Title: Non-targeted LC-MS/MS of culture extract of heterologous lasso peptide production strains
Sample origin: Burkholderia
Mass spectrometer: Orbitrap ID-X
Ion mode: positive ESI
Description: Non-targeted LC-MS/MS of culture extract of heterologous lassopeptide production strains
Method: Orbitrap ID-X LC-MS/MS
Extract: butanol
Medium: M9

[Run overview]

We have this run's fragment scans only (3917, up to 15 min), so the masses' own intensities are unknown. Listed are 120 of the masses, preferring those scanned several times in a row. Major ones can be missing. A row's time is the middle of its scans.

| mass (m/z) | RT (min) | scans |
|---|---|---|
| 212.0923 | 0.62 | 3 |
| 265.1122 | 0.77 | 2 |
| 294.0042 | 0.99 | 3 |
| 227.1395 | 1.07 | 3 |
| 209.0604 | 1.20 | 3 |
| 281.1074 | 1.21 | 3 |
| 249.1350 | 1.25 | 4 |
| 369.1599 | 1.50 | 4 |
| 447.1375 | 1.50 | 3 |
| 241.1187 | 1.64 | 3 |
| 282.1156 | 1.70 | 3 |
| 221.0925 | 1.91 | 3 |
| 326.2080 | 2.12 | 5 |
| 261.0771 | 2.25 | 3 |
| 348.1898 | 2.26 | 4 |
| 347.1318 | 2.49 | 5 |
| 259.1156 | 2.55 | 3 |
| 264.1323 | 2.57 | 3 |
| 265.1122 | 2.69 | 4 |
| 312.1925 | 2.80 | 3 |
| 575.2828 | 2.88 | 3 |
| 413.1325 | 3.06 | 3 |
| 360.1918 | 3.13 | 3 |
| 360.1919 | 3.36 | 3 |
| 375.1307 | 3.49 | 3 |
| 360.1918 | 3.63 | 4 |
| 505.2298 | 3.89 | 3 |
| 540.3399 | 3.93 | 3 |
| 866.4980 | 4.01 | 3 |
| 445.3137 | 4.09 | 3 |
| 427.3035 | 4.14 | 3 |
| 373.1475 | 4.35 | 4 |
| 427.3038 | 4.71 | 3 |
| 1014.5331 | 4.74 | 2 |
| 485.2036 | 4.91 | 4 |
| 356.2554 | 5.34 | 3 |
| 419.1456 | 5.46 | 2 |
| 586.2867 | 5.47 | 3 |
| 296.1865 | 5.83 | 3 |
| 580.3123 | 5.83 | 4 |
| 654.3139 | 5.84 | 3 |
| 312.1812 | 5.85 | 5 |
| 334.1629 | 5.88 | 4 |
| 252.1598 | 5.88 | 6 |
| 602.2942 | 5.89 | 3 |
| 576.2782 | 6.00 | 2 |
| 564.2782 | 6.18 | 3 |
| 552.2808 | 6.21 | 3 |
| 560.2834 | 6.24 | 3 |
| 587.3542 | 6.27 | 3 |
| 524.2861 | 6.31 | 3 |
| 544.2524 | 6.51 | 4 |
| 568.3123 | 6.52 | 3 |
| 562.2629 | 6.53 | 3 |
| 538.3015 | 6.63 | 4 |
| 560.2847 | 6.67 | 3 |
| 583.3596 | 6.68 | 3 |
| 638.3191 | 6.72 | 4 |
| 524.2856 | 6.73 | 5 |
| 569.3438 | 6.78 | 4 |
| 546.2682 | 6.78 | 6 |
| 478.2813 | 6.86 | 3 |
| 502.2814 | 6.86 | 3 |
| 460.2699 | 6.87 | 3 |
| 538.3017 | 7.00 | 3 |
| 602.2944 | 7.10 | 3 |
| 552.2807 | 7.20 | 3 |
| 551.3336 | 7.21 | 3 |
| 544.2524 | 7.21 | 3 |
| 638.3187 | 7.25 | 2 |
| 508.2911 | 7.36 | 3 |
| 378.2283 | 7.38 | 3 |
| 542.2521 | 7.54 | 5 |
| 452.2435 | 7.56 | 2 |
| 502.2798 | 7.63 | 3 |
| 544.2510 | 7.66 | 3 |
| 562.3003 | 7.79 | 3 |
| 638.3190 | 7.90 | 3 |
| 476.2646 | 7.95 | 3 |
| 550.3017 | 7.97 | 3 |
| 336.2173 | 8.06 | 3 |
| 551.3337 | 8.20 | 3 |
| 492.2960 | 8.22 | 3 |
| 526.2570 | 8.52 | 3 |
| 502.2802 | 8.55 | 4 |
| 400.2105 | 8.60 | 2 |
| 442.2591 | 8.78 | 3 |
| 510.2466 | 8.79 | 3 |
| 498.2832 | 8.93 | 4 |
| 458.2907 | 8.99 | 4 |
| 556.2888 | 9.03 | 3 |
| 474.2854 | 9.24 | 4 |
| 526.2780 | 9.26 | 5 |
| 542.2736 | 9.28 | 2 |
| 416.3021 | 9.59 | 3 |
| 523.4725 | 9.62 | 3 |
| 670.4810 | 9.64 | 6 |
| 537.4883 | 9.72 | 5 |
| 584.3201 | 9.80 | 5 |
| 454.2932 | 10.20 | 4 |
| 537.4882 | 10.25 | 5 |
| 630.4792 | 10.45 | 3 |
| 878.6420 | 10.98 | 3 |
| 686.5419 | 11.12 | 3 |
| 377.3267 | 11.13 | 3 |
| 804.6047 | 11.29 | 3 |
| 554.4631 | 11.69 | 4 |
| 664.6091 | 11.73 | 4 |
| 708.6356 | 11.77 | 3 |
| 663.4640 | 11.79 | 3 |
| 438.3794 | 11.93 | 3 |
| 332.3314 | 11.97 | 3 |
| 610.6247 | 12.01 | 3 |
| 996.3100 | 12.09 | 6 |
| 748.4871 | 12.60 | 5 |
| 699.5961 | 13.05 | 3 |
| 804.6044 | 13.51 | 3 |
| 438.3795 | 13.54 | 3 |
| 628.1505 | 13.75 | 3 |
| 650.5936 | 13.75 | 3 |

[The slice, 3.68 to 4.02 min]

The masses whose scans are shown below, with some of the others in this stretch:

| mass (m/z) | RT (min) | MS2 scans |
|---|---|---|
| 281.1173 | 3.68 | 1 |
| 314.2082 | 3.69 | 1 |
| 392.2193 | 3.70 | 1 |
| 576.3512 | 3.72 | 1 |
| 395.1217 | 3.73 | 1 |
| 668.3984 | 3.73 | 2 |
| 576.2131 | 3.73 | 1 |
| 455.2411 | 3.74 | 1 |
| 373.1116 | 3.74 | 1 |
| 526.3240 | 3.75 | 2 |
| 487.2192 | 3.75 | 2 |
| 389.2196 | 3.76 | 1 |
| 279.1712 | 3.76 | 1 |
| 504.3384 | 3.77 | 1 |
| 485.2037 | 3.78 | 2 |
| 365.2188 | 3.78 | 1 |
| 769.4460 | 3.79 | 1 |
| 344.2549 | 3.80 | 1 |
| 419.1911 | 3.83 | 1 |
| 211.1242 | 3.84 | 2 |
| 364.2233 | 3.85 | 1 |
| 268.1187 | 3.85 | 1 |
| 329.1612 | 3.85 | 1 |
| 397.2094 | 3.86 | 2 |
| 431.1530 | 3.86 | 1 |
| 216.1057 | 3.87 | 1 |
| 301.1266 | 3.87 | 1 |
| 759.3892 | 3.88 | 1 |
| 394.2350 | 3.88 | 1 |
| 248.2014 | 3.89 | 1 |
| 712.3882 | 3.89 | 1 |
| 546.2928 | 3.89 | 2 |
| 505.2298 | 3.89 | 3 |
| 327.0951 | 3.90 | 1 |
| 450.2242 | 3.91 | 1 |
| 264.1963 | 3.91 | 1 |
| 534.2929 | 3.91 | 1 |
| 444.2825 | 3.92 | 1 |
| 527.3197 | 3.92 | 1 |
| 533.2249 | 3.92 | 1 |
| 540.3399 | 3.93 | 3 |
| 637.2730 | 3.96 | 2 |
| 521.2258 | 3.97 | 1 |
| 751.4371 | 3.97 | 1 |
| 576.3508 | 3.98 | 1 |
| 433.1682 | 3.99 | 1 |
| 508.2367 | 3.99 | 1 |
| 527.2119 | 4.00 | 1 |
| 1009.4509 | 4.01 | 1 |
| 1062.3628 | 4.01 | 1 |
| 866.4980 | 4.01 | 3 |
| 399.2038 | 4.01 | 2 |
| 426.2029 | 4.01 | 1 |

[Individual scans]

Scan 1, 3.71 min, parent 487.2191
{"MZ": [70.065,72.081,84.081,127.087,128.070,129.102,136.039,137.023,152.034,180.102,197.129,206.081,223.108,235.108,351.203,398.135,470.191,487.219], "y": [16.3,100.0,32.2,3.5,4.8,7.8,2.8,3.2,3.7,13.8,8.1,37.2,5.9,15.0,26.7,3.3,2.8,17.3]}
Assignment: Ion C24H31N4O7+, likely [M+H]+ of C24H30N4O7; structure open.
Assigned peaks: 70.065 C4H8N+; 72.081 C4H10N+; 84.081 C5H10N+; 128.070 C6H10NO2+; 129.102 C6H13N2O+; 180.102 C10H14NO2+; 197.129 C10H17N2O2+; 206.081 C11H12NO3+; 223.108 C11H15N2O3+; 235.108 C12H15N2O3+; 351.203 C17H27N4O4+ (loss of C7H4O3); 487.219 C24H31N4O7+ precursor

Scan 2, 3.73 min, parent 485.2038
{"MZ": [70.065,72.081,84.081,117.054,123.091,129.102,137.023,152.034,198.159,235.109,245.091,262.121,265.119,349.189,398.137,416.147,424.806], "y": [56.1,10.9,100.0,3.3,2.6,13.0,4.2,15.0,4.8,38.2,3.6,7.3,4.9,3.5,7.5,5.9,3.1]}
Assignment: Tentative composition C24H29N4O7+.
Assigned peaks: 70.065 C4H8N+; 72.081 C4H10N+; 84.081 C5H10N+; 129.102 C6H13N2O+; 137.023 C7H5O3+; 152.034 C7H6NO3+; 198.159 C10H20N3O+; 235.109 C12H15N2O3+; 265.119 C13H17N2O4+; 416.147 C20H22N3O7+ (loss of C4H7N)

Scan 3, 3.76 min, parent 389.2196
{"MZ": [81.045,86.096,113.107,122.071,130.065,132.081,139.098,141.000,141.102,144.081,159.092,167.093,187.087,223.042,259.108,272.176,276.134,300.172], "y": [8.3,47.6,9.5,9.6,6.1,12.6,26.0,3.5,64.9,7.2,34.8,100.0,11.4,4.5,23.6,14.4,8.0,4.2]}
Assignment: Tentatively CCC(C)C(N)C(=O)NC(Cc1c[nH]c2ccccc12)C(=O)NC(C)C(=O)O or a related isomer (C20H28N4O4, [M+H]+).
Candidates for C20H28N4O4 [M+H]+, with the chance of each: CCC(C)C(N)C(=O)NC(Cc1c[nH]c2ccccc12)C(=O)NC(C)C(=O)O: 16%; other: 84%
Assigned peaks: 81.045 C4H5N2+; 86.096 C5H12N+; 113.107 C6H13N2+; 122.071 C6H8N3+; 130.065 C9H8N+; 132.081 C9H10N+; 139.098 C6H11N4+; 141.102 C7H13N2O+; 144.081 C10H10N+; 159.092 C10H11N2+; 167.093 C7H11N4O+; 187.087 C11H11N2O+; 259.108 C14H15N2O3+ (loss of C6H14N2O); 272.176 C16H22N3O+ (loss of C4H7NO3); 276.134 C14H18N3O3+ (loss of C6H11NO)

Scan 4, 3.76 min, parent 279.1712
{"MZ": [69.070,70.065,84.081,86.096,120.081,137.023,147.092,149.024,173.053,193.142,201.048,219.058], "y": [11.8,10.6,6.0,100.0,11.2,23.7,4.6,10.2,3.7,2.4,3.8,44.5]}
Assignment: Ion C15H23N2O3+, likely [M+H]+ of C15H22N2O3; structure open.
Candidates for C15H22N2O3 [M+H]+, with the chance of each: H-Ile-Phe, CCC(C)C(N)C(=O)NC(Cc1ccccc1)C(=O)O: 14%; H-Leu-Phe-OH, CC(C)CC(N)C(=O)NC(Cc1ccccc1)C(=O)O: 5%; other: 81%
Assigned peaks: 69.070 C5H9+; 70.065 C4H8N+; 84.081 C5H10N+ (loss of C10H13NO3); 86.096 C5H12N+ (loss of C10H11NO3); 120.081 C8H10N+ (loss of C7H13NO3); 137.023 C7H5O3+ (loss of C8H18N2); 147.092 C9H11N2+ (loss of C6H12O3); 149.024 C8H5O3+ (loss of C7H18N2)

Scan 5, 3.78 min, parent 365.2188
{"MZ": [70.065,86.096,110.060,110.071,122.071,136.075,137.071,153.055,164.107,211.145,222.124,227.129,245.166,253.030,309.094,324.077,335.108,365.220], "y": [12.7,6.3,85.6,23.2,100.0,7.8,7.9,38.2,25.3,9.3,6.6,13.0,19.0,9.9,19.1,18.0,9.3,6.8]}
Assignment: By mass alone: 164.107 C10H14NO+, 153.055 C8H9O3+, 137.071 C7H9N2O+, 122.071 C6H8N3+, 110.071 C5H8N3+, 110.060 C6H8NO+, 86.096 C5H12N+, 70.065 C4H8N+. Often a marker: 110.071 (histidine immonium); isomers are possible. Formula candidates: C18H29N4O4+ 0.18.

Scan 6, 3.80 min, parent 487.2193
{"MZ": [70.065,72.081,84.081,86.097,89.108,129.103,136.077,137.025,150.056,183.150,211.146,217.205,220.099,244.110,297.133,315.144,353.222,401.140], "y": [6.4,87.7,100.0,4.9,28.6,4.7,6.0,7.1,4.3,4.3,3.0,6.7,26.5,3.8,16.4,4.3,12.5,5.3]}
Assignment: Ion C24H31N4O7+, likely [M+H]+ of C24H30N4O7; structure open. Class: Benzene and substituted derivatives. A better scan would help confirm this.
Assigned peaks: 70.065 C4H8N+; 72.081 C4H10N+; 84.081 C5H10N+; 86.097 C5H12N+; 89.108 C4H13N2+; 129.103 C6H13N2O+; 136.077 C8H10NO+; 220.099 C15H12N2+•; 297.133 C15H21O6+ (loss of C9H10N4O); 353.222 C22H29N2O2+ (loss of C2H2N2O5)

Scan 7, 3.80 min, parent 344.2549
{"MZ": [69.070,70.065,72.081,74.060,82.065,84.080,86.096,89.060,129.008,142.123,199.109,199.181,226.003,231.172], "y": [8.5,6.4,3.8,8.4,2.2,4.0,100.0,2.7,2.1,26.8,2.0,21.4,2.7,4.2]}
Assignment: Ion C17H34N3O4+, likely [M+H]+ of C17H33N3O4; structure open.
Candidates for C17H33N3O4 [M+H]+, with the chance of each: Ile-Ile-Val, CCC(C)C(N)C(=O)NC(C(=O)NC(C(=O)O)C(C)C)C(C)CC: 18%; Leu-Ile-Val, CCC(C)C(NC(=O)C(N)CC(C)C)C(=O)NC(C(=O)O)C(C)C: 7%; Ile-Leu-Val, CCC(C)C(N)C(=O)NC(CC(C)C)C(=O)NC(C(=O)O)C(C)C: 7%; Leu-Leu-Val, CC(C)CC(N)C(=O)NC(CC(C)C)C(=O)NC(C(=O)O)C(C)C: 5%; other: 63%
Assigned peaks: 69.070 C5H9+; 70.065 C4H8N+; 74.060 C3H8NO+; 86.096 C5H12N+; 142.123 C8H16NO+; 199.181 C11H23N2O+ (loss of C6H11NO3)

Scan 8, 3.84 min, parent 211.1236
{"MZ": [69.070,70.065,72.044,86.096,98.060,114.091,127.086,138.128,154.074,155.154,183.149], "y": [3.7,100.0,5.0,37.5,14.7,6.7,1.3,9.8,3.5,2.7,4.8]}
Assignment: Ion C14H15N2+, likely [M+H]+ of C14H14N2; structure open.
Candidates for C14H14N2 [M+H]+, with the chance of each: 1-propyl-9H-pyrido[3,4-b]indole, CCCc1nccc2c1[nH]c1ccccc12: 40%; 3-Amino-9-ethylcarbazole, CCn1c2ccccc2c2cc(N)ccc21: 26%; other: 34%
Assigned peaks: 70.065 C4H8N+ (loss of C10H7N)

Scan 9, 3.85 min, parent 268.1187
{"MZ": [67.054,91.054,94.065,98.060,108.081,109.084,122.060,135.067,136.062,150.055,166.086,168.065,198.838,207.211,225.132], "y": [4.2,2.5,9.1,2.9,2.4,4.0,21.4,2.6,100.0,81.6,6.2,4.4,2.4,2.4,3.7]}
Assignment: Ion C13H18NO5+, likely [M+H]+ of C13H17NO5; structure open. A better scan would help confirm this.
Assigned peaks: 67.054 C5H7+; 94.065 C6H8N+ (loss of C7H10O5); 122.060 C7H8NO+ (loss of C6H10O4); 150.055 C8H8NO2+ (loss of C5H10O3); 166.086 C9H12NO2+ (loss of C4H6O3); 168.065 C8H10NO3+ (loss of C5H8O2)

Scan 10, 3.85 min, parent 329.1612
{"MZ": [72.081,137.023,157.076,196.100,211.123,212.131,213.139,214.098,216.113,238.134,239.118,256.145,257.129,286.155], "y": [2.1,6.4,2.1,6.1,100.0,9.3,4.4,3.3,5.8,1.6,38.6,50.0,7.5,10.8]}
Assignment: Best formula C17H20N4O3 as [M+H]+; not identified further.
Assigned peaks: 137.023 C7H5O3+ (loss of C10H16N4); 211.123 C14H15N2+ (loss of C3H6N2O3); 213.139 C14H17N2+ (loss of C3H4N2O3); 216.113 C12H14N3O+ (loss of C5H7NO2); 239.118 C15H15N2O+ (loss of C2H6N2O2); 256.145 C15H18N3O+ (loss of C2H3NO2); 257.129 C15H17N2O2+ (loss of C2H4N2O); 286.155 C16H20N3O2+ (loss of HNCO)

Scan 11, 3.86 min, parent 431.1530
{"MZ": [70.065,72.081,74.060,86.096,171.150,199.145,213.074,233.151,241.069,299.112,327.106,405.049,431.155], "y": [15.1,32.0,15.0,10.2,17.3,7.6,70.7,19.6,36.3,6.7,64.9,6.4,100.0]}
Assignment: By mass alone: 86.096 C5H12N+, 74.060 C3H8NO+, 72.081 C4H10N+, 70.065 C4H8N+. Often a marker: 70.065 (proline immonium); isomers are possible.

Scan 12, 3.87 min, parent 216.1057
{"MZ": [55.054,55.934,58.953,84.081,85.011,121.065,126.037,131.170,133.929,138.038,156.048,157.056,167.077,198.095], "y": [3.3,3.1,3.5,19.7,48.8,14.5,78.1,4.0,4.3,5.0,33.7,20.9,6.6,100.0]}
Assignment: Ion C10H18NO2S+, likely [M+H]+ of C10H17NO2S; structure open.
Assigned peaks: 84.081 C5H10N+ (loss of C5H8O2S); 85.011 C4H5S+ (loss of C6H13NO2); 121.065 C8H9O+; 126.037 C6H8NS+ (loss of C4H10O2); 138.038 C7H8NS+; 156.048 C7H10NOS+ (loss of C3H8O); 198.095 C10H16NOS+ (loss of H2O)

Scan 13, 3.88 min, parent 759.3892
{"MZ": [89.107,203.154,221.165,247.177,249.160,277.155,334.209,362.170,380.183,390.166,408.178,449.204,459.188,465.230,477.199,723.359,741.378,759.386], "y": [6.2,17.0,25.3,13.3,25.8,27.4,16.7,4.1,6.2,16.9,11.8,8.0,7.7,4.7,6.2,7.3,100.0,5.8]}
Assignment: Mass differences fit H2O to 741.378. By mass alone: 89.107 C4H13N2+. Formula candidates: C40H59N2O10S+ 0.09.

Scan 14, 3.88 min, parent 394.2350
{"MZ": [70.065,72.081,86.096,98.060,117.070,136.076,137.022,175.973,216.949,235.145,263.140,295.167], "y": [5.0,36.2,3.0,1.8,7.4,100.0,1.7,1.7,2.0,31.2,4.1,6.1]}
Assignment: Tentatively Tyr-Val-Leu, CC(C)CC(NC(=O)C(NC(=O)C(N)Cc1ccc(O)cc1)C(C)C)C(=O)O or a related isomer (C20H31N3O5, [M+H]+).
Candidates for C20H31N3O5 [M+H]+, with the chance of each: Tyr-Val-Leu, CC(C)CC(NC(=O)C(NC(=O)C(N)Cc1ccc(O)cc1)C(C)C)C(=O)O: 25%; Tyr-Val-Ile, CCC(C)C(NC(=O)C(NC(=O)C(N)Cc1ccc(O)cc1)C(C)C)C(=O)O: 7%; other: 68%
Assigned peaks: 70.065 C4H8N+; 72.081 C4H10N+; 117.070 C9H9+; 136.076 C8H10NO+; 235.145 C13H19N2O2+ (loss of C7H13NO3); 263.140 C14H19N2O3+ (loss of C6H13NO2)

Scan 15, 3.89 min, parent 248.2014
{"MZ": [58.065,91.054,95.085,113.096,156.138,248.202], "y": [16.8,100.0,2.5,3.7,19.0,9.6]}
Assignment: Ion C16H26NO+, likely [M]+ of C16H26NO; structure open.
Candidates for C16H26NO [M]+, with the chance of each: CC(=O)CCCCC[N+](C)(C)Cc1ccccc1 (in silico): 23%; other: 77%
Assigned peaks: 58.065 C3H8N+ (loss of C13H18O); 91.054 C7H7+ (loss of C9H19NO); 156.138 C9H18NO+ (loss of C7H8); 248.202 C16H26NO+ precursor

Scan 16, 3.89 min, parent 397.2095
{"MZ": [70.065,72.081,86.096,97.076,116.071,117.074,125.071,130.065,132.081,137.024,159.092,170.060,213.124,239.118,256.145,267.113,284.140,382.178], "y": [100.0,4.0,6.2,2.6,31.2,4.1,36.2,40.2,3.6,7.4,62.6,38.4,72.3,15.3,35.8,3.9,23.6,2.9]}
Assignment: Ion C18H29N4O6+, likely [M+H]+ of C18H28N4O6; structure open. A better scan would help confirm this.
Candidates for C18H28N4O6 [M+H]+, with the chance of each: CC(C)CC(NC(=O)CNC(=O)C1CCC(=O)N1)C(=O)N1CCCC1C(=O)O (in silico): 12%; CCC(C)C(NC(=O)CNC(=O)C1CCC(=O)N1)C(=O)N1CCCC1C(=O)O (in silico): 5%; other: 83%
Assigned peaks: 70.065 C4H8N+; 86.096 C5H12N+; 116.071 C5H10NO2+; 125.071 C6H9N2O+; 130.065 C9H8N+; 137.024 C7H5O3+; 159.092 C10H11N2+; 170.060 C11H8NO+; 213.124 C10H17N2O3+ (loss of C8H12N2O3); 239.118 C15H15N2O+; 256.145 C15H18N3O+; 284.140 C16H18N3O2+

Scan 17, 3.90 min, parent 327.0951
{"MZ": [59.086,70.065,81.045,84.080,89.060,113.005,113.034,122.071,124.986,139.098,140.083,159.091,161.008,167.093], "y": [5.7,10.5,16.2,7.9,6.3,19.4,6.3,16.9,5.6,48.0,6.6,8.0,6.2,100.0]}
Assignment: Tentative composition C13H19N4O2S2+.
Candidates for C13H18N4O2S2 [M+H]+, with the chance of each: C=CSSC(=CN(C=O)Cc1cnc(C)[nH]c1=N)CCO: 41%; other: 59%
Assigned peaks: 59.086 C4H11+; 70.065 C4H8N+; 81.045 C4H5N2+; 84.080 C5H10N+; 113.005 C5H5OS+; 113.034 C4H5N2O2+; 122.071 C6H8N3+; 139.098 C6H11N4+ (loss of C7H8O2S2); 140.083 C6H10N3O+ (loss of C7H9NOS2); 159.091 C10H11N2+ (loss of C3H8N2O2S2); 167.093 C7H11N4O+ (loss of C6H8OS2)

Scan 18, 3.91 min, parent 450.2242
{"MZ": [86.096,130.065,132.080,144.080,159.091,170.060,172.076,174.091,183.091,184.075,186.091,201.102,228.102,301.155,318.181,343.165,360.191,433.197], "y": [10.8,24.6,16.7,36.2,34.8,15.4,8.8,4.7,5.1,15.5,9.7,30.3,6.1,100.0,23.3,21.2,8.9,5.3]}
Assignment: Ion C22H32N3O7+, likely [M+H]+ of C22H31N3O7; structure open. Class: Carboxylic acids and derivatives.
Candidates for C22H31N3O7 [M+H]+, with the chance of each: CC(C)CC(NC(=O)C(N)Cc1cn(C2OC(CO)C(O)C2O)c2ccccc12)C(=O)O (in silico): 8%; CCC(C)C(NC(=O)C(N)Cc1cn(C2OC(CO)C(O)C2O)c2ccccc12)C(=O)O (in silico): 5%; other: 87%
Assigned peaks: 86.096 C5H12N+; 130.065 C9H8N+; 132.080 C9H10N+; 144.080 C10H10N+; 159.091 C10H11N2+; 170.060 C11H8NO+; 172.076 C11H10NO+; 174.091 C11H12NO+; 183.091 C12H11N2+; 184.075 C12H10NO+; 186.091 C12H12NO+; 201.102 C12H13N2O+; 228.102 C14H14NO2+; 301.155 C17H21N2O3+ (loss of C5H11NO4); 318.181 C17H24N3O3+ (loss of C5H8O4); 343.165 C19H23N2O4+ (loss of C3H9NO3); 360.191 C19H26N3O4+ (loss of C3H6O3); 433.197 C22H29N2O7+ (loss of NH3)

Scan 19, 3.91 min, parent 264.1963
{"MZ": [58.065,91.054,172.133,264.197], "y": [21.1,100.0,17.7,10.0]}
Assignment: Ion C16H26NO2+, likely [M]+ of C16H26NO2; structure open.
Candidates for C16H26NO2 [M]+, with the chance of each: C[N+](C)(CCCCCCC(=O)O)Cc1ccccc1 (in silico): 18%; other: 82%
Assigned peaks: 58.065 C3H8N+; 91.054 C7H7+ (loss of C9H19NO2); 172.133 C9H18NO2+ (loss of C7H8); 264.197 C16H26NO2+ precursor

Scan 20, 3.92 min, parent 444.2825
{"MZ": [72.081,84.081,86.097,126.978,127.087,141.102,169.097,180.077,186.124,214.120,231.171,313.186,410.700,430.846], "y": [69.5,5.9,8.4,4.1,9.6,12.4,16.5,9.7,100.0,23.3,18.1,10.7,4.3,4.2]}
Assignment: Ion C20H38N5O6+, likely [M+H]+ of C20H37N5O6; structure open.
Assigned peaks: 72.081 C4H10N+; 84.081 C5H10N+; 86.097 C5H12N+; 127.087 C6H11N2O+; 141.102 C7H13N2O+; 169.097 C8H13N2O2+; 180.077 C8H10N3O2+; 186.124 C8H16N3O2+; 313.186 C14H25N4O4+ (loss of C6H13NO2)

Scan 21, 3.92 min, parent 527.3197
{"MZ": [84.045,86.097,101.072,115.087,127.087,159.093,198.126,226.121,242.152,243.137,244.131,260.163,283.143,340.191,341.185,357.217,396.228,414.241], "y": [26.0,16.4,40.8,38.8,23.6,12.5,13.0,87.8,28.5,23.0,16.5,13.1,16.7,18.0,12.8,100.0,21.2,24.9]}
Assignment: Ion C24H43N6O7+, likely [M+H]+ of C24H42N6O7; structure open. Class: Polypeptides.
Assigned peaks: 84.045 C4H6NO+; 86.097 C5H12N+; 101.072 C4H9N2O+; 115.087 C5H11N2O+; 127.087 C6H11N2O+; 226.121 C13H14N4+•; 243.137 C14H17N3O+•; 260.163 C14H20N4O+•; 283.143 C17H19N2O2+; 340.191 C21H26NO3+; 357.217 C21H29N2O3+; 396.228 C23H30N3O3+; 414.241 C23H32N3O4+

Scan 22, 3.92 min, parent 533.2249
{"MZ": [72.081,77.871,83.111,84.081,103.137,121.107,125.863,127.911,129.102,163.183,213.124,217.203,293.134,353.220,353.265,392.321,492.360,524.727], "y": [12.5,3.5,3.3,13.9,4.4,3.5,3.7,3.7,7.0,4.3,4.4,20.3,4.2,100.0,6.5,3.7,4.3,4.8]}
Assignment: Tentative composition C25H33N4O9+. This ion alone may not settle the call.

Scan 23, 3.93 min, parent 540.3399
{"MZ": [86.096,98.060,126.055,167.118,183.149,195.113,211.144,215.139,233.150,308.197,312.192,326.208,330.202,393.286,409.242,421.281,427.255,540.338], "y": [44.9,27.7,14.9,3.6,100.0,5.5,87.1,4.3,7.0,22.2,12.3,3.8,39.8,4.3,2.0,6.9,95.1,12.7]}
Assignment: Ion C26H46N5O7+, likely [M+H]+ of C26H45N5O7; structure open.
Candidates for C26H45N5O7 [M+H]+, with the chance of each: CCC(C)C(N)C(=O)N1CCCC1C(=O)N1CCCC1C(=O)NC(CC(C)C)C(=O)NC(C(=O)O)C(C)O: 46%; CCC(C)C(N)C(=O)N1CCCC1C(=O)N1CCCC1C(=O)NC(C(=O)NC(C(=O)O)C(C)O)C(C)CC (in silico): 4%; CC(C)CC(N)C(=O)N1CCCC1C(=O)N1CCCC1C(=O)NC(CC(C)C)C(=O)NC(C(=O)O)C(C)O (in silico): 3%; other: 47%
Assigned peaks: 86.096 C5H12N+; 98.060 C5H8NO+; 126.055 C6H8NO2+; 183.149 C10H19N2O+; 195.113 C10H15N2O2+; 211.144 C11H19N2O2+; 215.139 C10H19N2O3+; 233.150 C10H21N2O4+; 308.197 C16H26N3O3+; 312.192 C15H26N3O4+; 330.202 C15H28N3O5+; 421.281 C22H37N4O4+ (loss of C4H9NO3); 427.255 C20H35N4O6+ (loss of C6H11NO); 540.338 C26H46N5O7+ precursor

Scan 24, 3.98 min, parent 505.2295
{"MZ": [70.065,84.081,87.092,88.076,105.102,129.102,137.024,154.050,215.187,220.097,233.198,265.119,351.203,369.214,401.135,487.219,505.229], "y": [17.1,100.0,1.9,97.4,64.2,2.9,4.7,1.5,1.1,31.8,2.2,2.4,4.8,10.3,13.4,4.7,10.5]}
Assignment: Ion C24H33N4O8+, likely [M+H]+ of C24H32N4O8; structure open.
Assigned peaks: 70.065 C4H8N+; 84.081 C5H10N+; 88.076 C4H10NO+; 105.102 C4H13N2O+; 137.024 C7H5O3+; 220.097 C12H14NO3+; 351.203 C17H27N4O4+ (loss of C7H6O4); 369.214 C17H29N4O5+ (loss of C7H4O3); 401.135 C20H21N2O7+ (loss of C4H12N2O); 487.219 C24H31N4O7+ (loss of H2O); 505.229 C24H33N4O8+ precursor

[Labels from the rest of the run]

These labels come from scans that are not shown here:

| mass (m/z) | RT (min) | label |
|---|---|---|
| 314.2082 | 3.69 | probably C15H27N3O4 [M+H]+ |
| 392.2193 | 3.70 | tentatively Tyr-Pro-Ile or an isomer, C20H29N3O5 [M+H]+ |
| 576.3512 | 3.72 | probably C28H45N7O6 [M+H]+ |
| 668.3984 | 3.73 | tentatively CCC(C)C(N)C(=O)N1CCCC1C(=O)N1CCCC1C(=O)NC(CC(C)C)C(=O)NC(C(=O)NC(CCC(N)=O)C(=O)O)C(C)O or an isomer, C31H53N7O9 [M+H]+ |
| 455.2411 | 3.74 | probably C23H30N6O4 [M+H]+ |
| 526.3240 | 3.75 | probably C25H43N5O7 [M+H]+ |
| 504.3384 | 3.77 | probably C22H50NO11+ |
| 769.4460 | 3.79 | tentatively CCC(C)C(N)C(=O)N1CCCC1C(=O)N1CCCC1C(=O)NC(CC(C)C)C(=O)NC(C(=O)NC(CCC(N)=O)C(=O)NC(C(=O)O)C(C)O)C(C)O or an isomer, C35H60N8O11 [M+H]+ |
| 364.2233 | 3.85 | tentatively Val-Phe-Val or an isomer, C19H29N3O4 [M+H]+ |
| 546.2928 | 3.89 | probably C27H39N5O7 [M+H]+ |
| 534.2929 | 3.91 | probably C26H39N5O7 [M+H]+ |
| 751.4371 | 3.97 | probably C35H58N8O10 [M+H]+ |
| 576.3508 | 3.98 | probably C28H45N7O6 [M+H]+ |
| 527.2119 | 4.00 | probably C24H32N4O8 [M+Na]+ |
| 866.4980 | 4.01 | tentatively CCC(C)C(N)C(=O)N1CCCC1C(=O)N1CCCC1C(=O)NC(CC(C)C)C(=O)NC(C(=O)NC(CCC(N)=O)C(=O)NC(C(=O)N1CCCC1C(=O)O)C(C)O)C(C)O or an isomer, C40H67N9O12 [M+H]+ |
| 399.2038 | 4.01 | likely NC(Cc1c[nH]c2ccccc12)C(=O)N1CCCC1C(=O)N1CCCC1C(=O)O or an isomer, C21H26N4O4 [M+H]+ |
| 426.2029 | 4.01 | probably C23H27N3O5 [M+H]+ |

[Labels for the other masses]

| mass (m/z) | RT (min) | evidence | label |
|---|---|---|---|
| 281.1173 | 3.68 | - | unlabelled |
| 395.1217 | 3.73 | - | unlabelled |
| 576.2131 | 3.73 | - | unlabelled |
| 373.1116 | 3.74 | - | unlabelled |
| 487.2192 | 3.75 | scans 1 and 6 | probably C24H30N4O7 [M+H]+ |
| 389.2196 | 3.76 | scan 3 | tentatively CCC(C)C(N)C(=O)NC(Cc1c[nH]c2ccccc12)C(=O)NC(C)C(=O)O or an isomer, C20H28N4O4 [M+H]+ |
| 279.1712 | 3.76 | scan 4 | probably C15H22N2O3 [M+H]+ |
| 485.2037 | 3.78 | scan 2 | tentatively C24H29N4O7+ |
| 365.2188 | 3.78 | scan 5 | unlabelled |
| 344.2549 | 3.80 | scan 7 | probably C17H33N3O4 [M+H]+ |
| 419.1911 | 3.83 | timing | probably [M+Na]+ of the molecule that gives 397.2094 (C18H28N4O6) |
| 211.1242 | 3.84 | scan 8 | probably C14H14N2 [M+H]+ |
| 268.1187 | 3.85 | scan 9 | probably C13H17NO5 [M+H]+ |
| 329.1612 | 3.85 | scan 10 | probably C17H20N4O3 [M+H]+ |
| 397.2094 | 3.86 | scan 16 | probably C18H28N4O6 [M+H]+ |
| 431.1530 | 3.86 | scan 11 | unlabelled |
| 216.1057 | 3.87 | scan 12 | probably C10H17NO2S [M+H]+ |
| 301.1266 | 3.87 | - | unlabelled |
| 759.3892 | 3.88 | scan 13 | unlabelled |
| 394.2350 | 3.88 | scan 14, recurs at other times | tentatively Tyr-Val-Leu or an isomer, C20H31N3O5 [M+H]+ (perhaps background, or a peak's tail) |
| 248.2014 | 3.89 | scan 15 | probably C16H26NO [M]+ |
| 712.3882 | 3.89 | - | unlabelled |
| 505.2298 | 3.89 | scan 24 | probably C24H32N4O8 [M+H]+ |
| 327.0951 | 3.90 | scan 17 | tentatively C13H19N4O2S2+ |
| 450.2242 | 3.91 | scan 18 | probably C22H31N3O7 [M+H]+ |
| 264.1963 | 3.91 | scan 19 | probably C16H26NO2 [M]+ |
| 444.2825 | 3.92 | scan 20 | probably C20H37N5O6 [M+H]+ |
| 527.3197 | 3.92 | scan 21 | probably C24H42N6O7 [M+H]+ |
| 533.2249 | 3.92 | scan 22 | tentatively C25H33N4O9+ |
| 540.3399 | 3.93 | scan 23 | probably C26H45N5O7 [M+H]+ |
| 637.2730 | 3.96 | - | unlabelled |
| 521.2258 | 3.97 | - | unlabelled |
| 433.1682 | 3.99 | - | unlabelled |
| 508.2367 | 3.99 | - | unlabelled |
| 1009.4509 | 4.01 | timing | probably [2M+H]+ of the molecule that gives 527.2119 (C24H32N4O8) |
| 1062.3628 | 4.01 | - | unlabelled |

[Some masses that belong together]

- At 3.86 min, 2 masses probably come from one molecule, C18H28N4O6: 397.2094 [M+H]+ and 419.1911 [M+Na]+.
- At 4.00 min, 2 masses probably come from one molecule, C24H32N4O8: 527.2119 [M+Na]+ and 1009.4509 [2M+H]+.